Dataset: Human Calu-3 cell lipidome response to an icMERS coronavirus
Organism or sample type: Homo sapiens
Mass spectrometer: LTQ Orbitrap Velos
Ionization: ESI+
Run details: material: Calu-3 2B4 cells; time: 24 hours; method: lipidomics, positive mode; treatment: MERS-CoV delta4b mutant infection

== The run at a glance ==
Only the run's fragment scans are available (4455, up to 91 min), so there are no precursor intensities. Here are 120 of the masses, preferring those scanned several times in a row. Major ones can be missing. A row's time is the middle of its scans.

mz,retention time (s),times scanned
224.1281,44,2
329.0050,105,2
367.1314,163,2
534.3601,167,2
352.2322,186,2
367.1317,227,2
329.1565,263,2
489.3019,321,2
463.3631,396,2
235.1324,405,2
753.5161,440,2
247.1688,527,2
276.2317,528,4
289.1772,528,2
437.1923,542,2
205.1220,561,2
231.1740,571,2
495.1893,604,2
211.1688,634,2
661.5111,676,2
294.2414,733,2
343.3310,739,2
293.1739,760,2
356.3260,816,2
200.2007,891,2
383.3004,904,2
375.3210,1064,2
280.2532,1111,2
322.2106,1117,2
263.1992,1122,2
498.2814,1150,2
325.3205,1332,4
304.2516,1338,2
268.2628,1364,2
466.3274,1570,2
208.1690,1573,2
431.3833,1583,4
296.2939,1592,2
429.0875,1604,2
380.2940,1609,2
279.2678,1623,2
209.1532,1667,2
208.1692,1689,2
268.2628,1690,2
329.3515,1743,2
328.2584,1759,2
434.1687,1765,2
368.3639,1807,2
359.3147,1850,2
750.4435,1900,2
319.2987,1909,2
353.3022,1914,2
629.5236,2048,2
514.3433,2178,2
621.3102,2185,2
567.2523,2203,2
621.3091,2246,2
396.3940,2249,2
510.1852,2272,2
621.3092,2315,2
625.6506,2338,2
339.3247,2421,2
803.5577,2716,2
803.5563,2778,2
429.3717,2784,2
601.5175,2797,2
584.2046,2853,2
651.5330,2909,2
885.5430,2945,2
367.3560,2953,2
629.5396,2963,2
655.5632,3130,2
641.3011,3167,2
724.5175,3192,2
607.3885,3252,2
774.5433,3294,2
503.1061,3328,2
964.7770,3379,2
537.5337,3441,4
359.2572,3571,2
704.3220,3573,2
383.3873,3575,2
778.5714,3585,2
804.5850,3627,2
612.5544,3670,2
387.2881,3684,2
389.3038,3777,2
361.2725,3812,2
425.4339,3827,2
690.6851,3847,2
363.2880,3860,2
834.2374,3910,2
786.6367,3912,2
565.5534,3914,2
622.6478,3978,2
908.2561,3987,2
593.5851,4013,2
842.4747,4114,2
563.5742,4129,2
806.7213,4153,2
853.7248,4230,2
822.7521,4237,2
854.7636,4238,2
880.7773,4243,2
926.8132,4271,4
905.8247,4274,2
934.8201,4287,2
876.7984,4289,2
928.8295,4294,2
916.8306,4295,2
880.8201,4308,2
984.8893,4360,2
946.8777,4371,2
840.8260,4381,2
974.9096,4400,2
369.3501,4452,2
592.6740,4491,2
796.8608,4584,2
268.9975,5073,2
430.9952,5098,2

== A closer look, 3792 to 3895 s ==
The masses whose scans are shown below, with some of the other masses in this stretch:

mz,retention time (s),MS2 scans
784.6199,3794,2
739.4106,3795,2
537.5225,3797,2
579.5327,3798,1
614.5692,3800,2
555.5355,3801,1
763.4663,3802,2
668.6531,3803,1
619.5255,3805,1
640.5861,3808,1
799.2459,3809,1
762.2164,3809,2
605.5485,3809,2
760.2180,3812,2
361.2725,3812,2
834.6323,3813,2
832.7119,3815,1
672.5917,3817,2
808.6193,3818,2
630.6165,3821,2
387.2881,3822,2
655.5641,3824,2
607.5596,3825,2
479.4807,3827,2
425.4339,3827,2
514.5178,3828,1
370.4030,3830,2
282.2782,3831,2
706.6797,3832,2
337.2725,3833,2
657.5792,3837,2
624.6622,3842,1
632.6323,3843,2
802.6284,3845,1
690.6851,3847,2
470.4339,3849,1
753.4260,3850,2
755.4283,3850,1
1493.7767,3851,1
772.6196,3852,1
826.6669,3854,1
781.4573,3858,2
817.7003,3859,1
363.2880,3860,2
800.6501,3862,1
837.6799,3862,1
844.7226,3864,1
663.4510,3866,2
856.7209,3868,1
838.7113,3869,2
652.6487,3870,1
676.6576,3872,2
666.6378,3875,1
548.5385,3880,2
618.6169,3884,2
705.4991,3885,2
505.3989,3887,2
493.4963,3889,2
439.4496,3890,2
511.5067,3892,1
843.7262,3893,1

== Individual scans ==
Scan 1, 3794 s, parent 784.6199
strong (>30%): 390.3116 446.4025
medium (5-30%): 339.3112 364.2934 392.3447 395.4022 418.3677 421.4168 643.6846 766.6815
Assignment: [M+H]+ of PE O-40:3, C45H86NO7P. A better scan would help confirm this. Confidence 0.92.
Assigned peaks: 418.3677 = C27H48NO2+; 390.3116 = C21H45NO3P+

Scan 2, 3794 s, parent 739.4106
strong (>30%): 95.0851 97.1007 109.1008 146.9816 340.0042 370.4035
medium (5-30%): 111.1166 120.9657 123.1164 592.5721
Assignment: Fragments with one fitting formula: 123.1164 C9H15+, 111.1166 C8H15+, 109.1008 C8H13+, 97.1007 C7H13+, 95.0851 C7H11+. No confident formula. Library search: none.

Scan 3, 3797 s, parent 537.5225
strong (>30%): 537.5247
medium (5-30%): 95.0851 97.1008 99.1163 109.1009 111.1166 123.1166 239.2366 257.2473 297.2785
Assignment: Tentative composition C35H69O3+. This ion alone may not settle the call. Confidence 0.64.
Assigned peaks: 537.5247 = C35H69O3+ precursor; 297.2785 = C19H37O2+; 257.2473 = C16H33O2+; 239.2366 = C16H31O+; 123.1166 = C9H15+; 111.1166 = C8H15+; 109.1009 = C8H13+; 99.1163 = C7H15+; 97.1008 = C7H13+; 95.0851 = C7H11+

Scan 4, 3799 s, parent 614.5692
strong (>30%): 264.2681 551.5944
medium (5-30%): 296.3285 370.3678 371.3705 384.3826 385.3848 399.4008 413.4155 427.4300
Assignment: Ion formula C37H76NO5+; adduct and structure open. Confidence 0.97. Class: Glycerolipids. A better scan would help confirm this.
Assigned peaks: 384.3826 = C24H50NO2+; 370.3678 = C23H48NO2+; 264.2681 = C18H34N+

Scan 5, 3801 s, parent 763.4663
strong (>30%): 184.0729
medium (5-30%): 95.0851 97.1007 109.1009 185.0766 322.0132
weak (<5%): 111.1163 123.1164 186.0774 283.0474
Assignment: Fragments with one fitting formula: 109.1009 C8H13+, 97.1007 C7H13+, 95.0851 C7H11+. No confident formula. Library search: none.

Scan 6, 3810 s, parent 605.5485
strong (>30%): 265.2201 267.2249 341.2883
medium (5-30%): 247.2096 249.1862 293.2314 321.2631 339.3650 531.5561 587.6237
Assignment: Ion formula C39H73O4+; adduct and structure open. A better scan would help confirm this.

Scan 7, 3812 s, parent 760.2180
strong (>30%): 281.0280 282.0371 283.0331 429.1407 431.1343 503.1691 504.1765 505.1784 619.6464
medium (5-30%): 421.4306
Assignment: Likely siloxane background ion. A better scan would help confirm this. Confidence 0.93.

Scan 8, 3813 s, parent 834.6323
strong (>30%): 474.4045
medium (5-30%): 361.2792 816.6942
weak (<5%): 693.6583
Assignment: Ion formula C49H89NO7P+; adduct and structure open. Confidence 0.91. Class: Glycerophospholipids. A better scan would help confirm this.
Assigned peaks: 474.4045 = C27H57NO3P+

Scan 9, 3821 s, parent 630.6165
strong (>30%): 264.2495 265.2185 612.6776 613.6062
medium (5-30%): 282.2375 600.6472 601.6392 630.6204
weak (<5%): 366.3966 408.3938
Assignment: Ion formula C42H80NO2+; adduct and structure open. A better scan would help confirm this. Some main peaks are unassigned, so the spectrum may be mixed.

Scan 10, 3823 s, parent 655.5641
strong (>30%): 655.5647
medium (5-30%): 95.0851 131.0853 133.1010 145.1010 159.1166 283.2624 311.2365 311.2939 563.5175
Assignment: Tentative composition C43H75O4+. Confidence 0.77.
Assigned peaks: 655.5647 = C43H75O4+ precursor; 563.5175 = C40H67O+; 311.2939 = C20H39O2+; 311.2365 = C22H31O+; 283.2624 = C18H35O2+; 159.1166 = C12H15+; 145.1010 = C11H13+; 133.1010 = C10H13+; 131.0853 = C10H11+; 95.0851 = C7H11+

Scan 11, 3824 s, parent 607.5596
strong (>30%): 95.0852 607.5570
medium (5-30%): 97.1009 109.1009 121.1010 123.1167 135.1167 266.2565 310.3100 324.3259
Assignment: Fragments with one fitting formula: 135.1167 C10H15+, 123.1167 C9H15+, 121.1010 C9H13+, 109.1009 C8H13+, 97.1009 C7H13+, 95.0852 C7H11+. No confident formula. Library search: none.

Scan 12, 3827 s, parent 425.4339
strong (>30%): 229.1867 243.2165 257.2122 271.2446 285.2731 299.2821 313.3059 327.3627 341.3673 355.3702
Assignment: Tentative composition C28H57O2+. Some main peaks are unassigned, so the spectrum may be mixed.

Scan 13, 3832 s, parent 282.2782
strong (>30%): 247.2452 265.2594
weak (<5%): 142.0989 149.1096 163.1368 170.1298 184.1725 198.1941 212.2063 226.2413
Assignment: Tentative composition C18H36NO+. Some main peaks are unassigned, so the spectrum may be mixed.

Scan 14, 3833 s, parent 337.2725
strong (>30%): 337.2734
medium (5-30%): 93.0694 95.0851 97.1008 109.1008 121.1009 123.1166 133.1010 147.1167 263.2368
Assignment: Probably MG 18:2, C21H38O4, as [M+H-H2O]+. Confidence 0.72.
Assigned peaks: 337.2734 = C21H37O3+ precursor; 263.2368 = C18H31O+; 147.1167 = C11H15+; 133.1010 = C10H13+; 123.1166 = C9H15+; 121.1009 = C9H13+; 109.1008 = C8H13+; 97.1008 = C7H13+; 95.0851 = C7H11+; 93.0694 = C7H9+

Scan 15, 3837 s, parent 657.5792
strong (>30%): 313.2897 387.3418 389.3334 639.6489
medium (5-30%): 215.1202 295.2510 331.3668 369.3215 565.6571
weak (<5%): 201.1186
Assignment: Ion formula C43H77O4+; adduct and structure open. A better scan would help confirm this. Some main peaks are unassigned, so the spectrum may be mixed.

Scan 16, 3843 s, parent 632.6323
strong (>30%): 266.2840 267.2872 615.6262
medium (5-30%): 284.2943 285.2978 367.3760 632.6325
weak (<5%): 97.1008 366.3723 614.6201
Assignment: C42H82NO2+; most likely C42H81NO2 as [M+H]+. No structure assigned.

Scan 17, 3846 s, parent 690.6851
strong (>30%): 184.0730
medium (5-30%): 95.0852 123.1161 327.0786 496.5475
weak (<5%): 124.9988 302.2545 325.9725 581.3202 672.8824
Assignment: Fragments with one fitting formula: 123.1161 C9H15+, 95.0852 C7H11+. No confident formula. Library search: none.

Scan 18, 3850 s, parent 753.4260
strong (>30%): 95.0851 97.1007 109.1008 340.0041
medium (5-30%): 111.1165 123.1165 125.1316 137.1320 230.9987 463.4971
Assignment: Fragments with one fitting formula: 137.1320 C10H17+, 125.1316 C9H17+, 123.1165 C9H15+, 111.1165 C8H15+, 109.1008 C8H13+, 97.1007 C7H13+, 95.0851 C7H11+. No confident formula. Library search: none.

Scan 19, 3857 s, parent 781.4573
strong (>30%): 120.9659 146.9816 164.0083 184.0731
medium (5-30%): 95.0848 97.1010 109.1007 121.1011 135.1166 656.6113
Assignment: Fragments with one fitting formula: 135.1166 C10H15+, 121.1011 C9H13+, 109.1007 C8H13+, 97.1010 C7H13+, 95.0848 C7H11+. No confident formula. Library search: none.

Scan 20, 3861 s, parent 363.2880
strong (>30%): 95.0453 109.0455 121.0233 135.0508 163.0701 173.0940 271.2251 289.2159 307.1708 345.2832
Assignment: Ion formula C23H39O3+; adduct and structure open.

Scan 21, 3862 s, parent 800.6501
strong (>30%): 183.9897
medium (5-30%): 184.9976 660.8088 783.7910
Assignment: Tentative composition C46H91NO7P+. Some main peaks are unassigned, so the spectrum may be mixed.

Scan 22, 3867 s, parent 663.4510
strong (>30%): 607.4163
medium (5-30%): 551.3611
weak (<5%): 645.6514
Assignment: Ion formula C42H64O4P+; adduct and structure open. A better scan would help confirm this. Some main peaks are unassigned, so the spectrum may be mixed.

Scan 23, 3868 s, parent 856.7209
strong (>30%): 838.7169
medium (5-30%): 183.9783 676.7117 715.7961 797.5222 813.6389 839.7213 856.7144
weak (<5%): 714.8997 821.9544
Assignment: Tentative composition C50H98NO9+.

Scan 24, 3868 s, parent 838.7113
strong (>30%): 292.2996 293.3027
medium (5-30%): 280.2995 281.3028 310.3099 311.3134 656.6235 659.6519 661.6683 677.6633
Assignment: Tentatively the lipid HexCer 44:2;O2 (C50H95NO8, [M+H]+). Confidence 0.58.
Assigned peaks: 310.3099 = C20H40NO+; 292.2996 = C20H38N+; 280.2995 = C19H38N+

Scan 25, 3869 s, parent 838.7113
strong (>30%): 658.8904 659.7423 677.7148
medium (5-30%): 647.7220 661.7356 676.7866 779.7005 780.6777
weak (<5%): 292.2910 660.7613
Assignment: Ion formula C50H96NO8+; adduct and structure open. Confidence 0.91. Class: Sphingolipids. A better scan would help confirm this.
Assigned peaks: 677.7148 = C46H93O2+; 659.7423 = C47H95+

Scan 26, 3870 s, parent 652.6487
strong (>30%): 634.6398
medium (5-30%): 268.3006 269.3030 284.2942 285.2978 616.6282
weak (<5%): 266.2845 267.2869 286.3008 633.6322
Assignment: Ion formula C42H84NO3+; adduct and structure open. What was isolated is the M+2 isotope of that ion.

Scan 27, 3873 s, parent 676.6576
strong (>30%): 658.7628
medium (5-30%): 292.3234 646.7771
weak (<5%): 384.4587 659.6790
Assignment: Likely inorganic or metal-containing ion. A better scan would help confirm this. Confidence 0.78.

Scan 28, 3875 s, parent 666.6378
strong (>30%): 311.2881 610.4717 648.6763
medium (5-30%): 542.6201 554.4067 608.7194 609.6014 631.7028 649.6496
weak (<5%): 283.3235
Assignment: Tentative composition C42H84NO4+. Some main peaks are unassigned, so the spectrum may be mixed.

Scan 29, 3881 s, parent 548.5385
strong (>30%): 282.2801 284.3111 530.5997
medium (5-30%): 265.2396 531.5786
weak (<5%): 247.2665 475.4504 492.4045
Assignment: Ion formula C36H70NO2+; adduct and structure open. A better scan would help confirm this.

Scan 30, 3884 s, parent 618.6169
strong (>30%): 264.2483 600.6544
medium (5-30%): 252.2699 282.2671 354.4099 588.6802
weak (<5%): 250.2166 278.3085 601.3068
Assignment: Ion formula C41H80NO2+; adduct and structure open. A better scan would help confirm this. Some main peaks are unassigned, so the spectrum may be mixed.

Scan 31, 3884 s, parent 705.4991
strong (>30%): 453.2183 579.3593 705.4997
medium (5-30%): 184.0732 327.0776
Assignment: Tentative composition C45H70O4P+. A better scan would help confirm this. Confidence 0.71.
Assigned peaks: 705.4997 = C45H70O4P+ precursor; 579.3593 = C36H52O4P+; 453.2183 = C27H34O4P+; 327.0776 = C18H16O4P+
Chance of each structure for C45H69O4P [M+H]+: 0.05 tris(4-nonylphenyl) phosphate, CCCCCCCCCc1ccc(OP(=O)(Oc2ccc(CCCCCCCCC)cc2)Oc2ccc(CCCCCCCCC)cc2)cc1; 0.05 tris(2-nonylphenyl) phosphate, CCCCCCCCCc1ccccc1OP(=O)(Oc1ccccc1CCCCCCCCC)Oc1ccccc1CCCCCCCCC; 0.90 none of these

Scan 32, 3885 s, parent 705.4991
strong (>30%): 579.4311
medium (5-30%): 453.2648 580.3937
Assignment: Tentative composition C45H70O4P+. A better scan would help confirm this. Confidence 0.71.
Chance of each structure for C45H69O4P [M+H]+: 0.05 tris(4-nonylphenyl) phosphate, CCCCCCCCCc1ccc(OP(=O)(Oc2ccc(CCCCCCCCC)cc2)Oc2ccc(CCCCCCCCC)cc2)cc1; 0.05 tris(2-nonylphenyl) phosphate, CCCCCCCCCc1ccccc1OP(=O)(Oc1ccccc1CCCCCCCCC)Oc1ccccc1CCCCCCCCC; 0.90 none of these

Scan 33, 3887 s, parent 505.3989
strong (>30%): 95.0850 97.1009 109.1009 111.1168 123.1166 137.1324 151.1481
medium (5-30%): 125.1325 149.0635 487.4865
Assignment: Tentative composition C30H53N2O4+. A better scan would help confirm this. Confidence 0.73.
Assigned peaks: 151.1481 = C11H19+; 137.1324 = C10H17+; 125.1325 = C9H17+; 123.1166 = C9H15+; 111.1168 = C8H15+; 109.1009 = C8H13+; 97.1009 = C7H13+; 95.0850 = C7H11+

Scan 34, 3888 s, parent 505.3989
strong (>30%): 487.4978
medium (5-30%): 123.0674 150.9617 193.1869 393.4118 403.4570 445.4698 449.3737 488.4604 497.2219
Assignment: Tentative composition C30H53N2O4+. A better scan would help confirm this.

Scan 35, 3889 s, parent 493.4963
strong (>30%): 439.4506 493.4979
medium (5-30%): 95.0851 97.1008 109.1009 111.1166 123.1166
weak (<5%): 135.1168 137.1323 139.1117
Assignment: Tentative composition C33H65O2+. A better scan would help confirm this. Confidence 0.72.
Assigned peaks: 493.4979 = C33H65O2+ precursor; 439.4506 = C29H59O2+; 139.1117 = C9H15O+; 137.1323 = C10H17+; 135.1168 = C10H15+; 123.1166 = C9H15+; 111.1166 = C8H15+; 109.1009 = C8H13+; 97.1008 = C7H13+; 95.0851 = C7H11+

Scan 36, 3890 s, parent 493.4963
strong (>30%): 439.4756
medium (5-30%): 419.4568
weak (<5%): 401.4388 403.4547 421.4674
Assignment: Tentative composition C33H65O2+. A better scan would help confirm this. Some main peaks are unassigned, so the spectrum may be mixed.

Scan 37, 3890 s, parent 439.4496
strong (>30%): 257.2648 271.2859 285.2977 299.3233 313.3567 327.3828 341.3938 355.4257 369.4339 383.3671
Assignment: Tentative composition C29H59O2+. A better scan would help confirm this. Some main peaks are unassigned, so the spectrum may be mixed.

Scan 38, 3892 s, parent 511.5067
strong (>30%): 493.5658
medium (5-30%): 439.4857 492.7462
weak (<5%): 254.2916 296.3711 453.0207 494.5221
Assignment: Ion formula C33H67O3+; adduct and structure open. A better scan would help confirm this.

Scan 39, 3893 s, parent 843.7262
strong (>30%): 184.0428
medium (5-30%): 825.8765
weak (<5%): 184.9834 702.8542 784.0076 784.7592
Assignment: Tentatively the lipid SM 44:1;O2 (C49H99N2O6P, [M+H]+). A better scan would help confirm this. Confidence 0.68.

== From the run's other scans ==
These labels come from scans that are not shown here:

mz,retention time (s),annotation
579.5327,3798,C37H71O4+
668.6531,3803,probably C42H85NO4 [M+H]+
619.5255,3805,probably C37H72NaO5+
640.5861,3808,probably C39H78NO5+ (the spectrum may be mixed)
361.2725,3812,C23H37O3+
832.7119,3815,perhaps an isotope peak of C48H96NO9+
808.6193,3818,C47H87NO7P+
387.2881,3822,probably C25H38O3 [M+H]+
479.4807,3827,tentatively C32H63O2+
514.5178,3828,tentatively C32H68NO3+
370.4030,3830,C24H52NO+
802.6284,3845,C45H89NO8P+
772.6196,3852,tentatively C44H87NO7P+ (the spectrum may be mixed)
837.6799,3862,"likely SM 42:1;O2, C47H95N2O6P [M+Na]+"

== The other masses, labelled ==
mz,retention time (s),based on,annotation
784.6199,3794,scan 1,"likely PE O-40:3, C45H86NO7P [M+H]+"
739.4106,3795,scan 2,not assigned
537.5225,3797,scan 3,tentatively C35H69O3+
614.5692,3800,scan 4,probably C37H76NO5+
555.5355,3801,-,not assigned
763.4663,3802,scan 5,not assigned
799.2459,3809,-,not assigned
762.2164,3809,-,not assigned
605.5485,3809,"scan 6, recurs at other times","probably C39H73O4+ (perhaps background, or a peak's tail)"
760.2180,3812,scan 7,probably a siloxane background ion
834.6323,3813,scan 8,probably C49H89NO7P+
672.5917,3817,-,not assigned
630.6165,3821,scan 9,probably C42H80NO2+ (the spectrum may be mixed)
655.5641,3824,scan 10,tentatively C43H75O4+
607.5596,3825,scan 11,not assigned
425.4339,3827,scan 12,tentatively C28H57O2+ (the spectrum may be mixed)
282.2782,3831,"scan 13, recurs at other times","tentatively C18H36NO+ (the spectrum may be mixed) (perhaps background, or a peak's tail)"
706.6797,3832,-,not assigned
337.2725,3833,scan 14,"likely MG 18:2, C21H38O4 [M+H-H2O]+"
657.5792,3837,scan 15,probably C43H77O4+ (the spectrum may be mixed)
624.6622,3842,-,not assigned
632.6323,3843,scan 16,probably C42H81NO2 [M+H]+
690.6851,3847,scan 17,not assigned
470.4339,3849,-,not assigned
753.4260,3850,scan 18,not assigned
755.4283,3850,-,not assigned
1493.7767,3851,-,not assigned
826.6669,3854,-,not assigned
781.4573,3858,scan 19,not assigned
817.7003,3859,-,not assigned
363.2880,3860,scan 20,probably C23H39O3+
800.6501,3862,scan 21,tentatively C46H91NO7P+ (the spectrum may be mixed)
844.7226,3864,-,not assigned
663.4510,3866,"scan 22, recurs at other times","probably C42H64O4P+ (the spectrum may be mixed) (perhaps background, or a peak's tail)"
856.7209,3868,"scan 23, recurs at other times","tentatively C50H98NO9+ (perhaps background, or a peak's tail)"
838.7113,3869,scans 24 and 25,"tentatively HexCer 44:2;O2, C50H95NO8 [M+H]+"
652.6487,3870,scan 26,perhaps an isotope peak of C42H84NO3+
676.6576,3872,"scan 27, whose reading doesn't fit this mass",not assigned
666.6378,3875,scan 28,tentatively C42H84NO4+ (the spectrum may be mixed)
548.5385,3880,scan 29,probably C36H70NO2+
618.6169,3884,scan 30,probably C41H80NO2+ (the spectrum may be mixed)
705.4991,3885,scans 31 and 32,tentatively C45H70O4P+
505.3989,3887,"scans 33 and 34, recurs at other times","tentatively C30H53N2O4+ (perhaps background, or a peak's tail)"
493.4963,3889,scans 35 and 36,tentatively C33H65O2+
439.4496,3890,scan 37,tentatively C29H59O2+ (the spectrum may be mixed)
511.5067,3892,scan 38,probably C33H67O3+
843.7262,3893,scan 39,"tentatively SM 44:1;O2, C49H99N2O6P [M+H]+"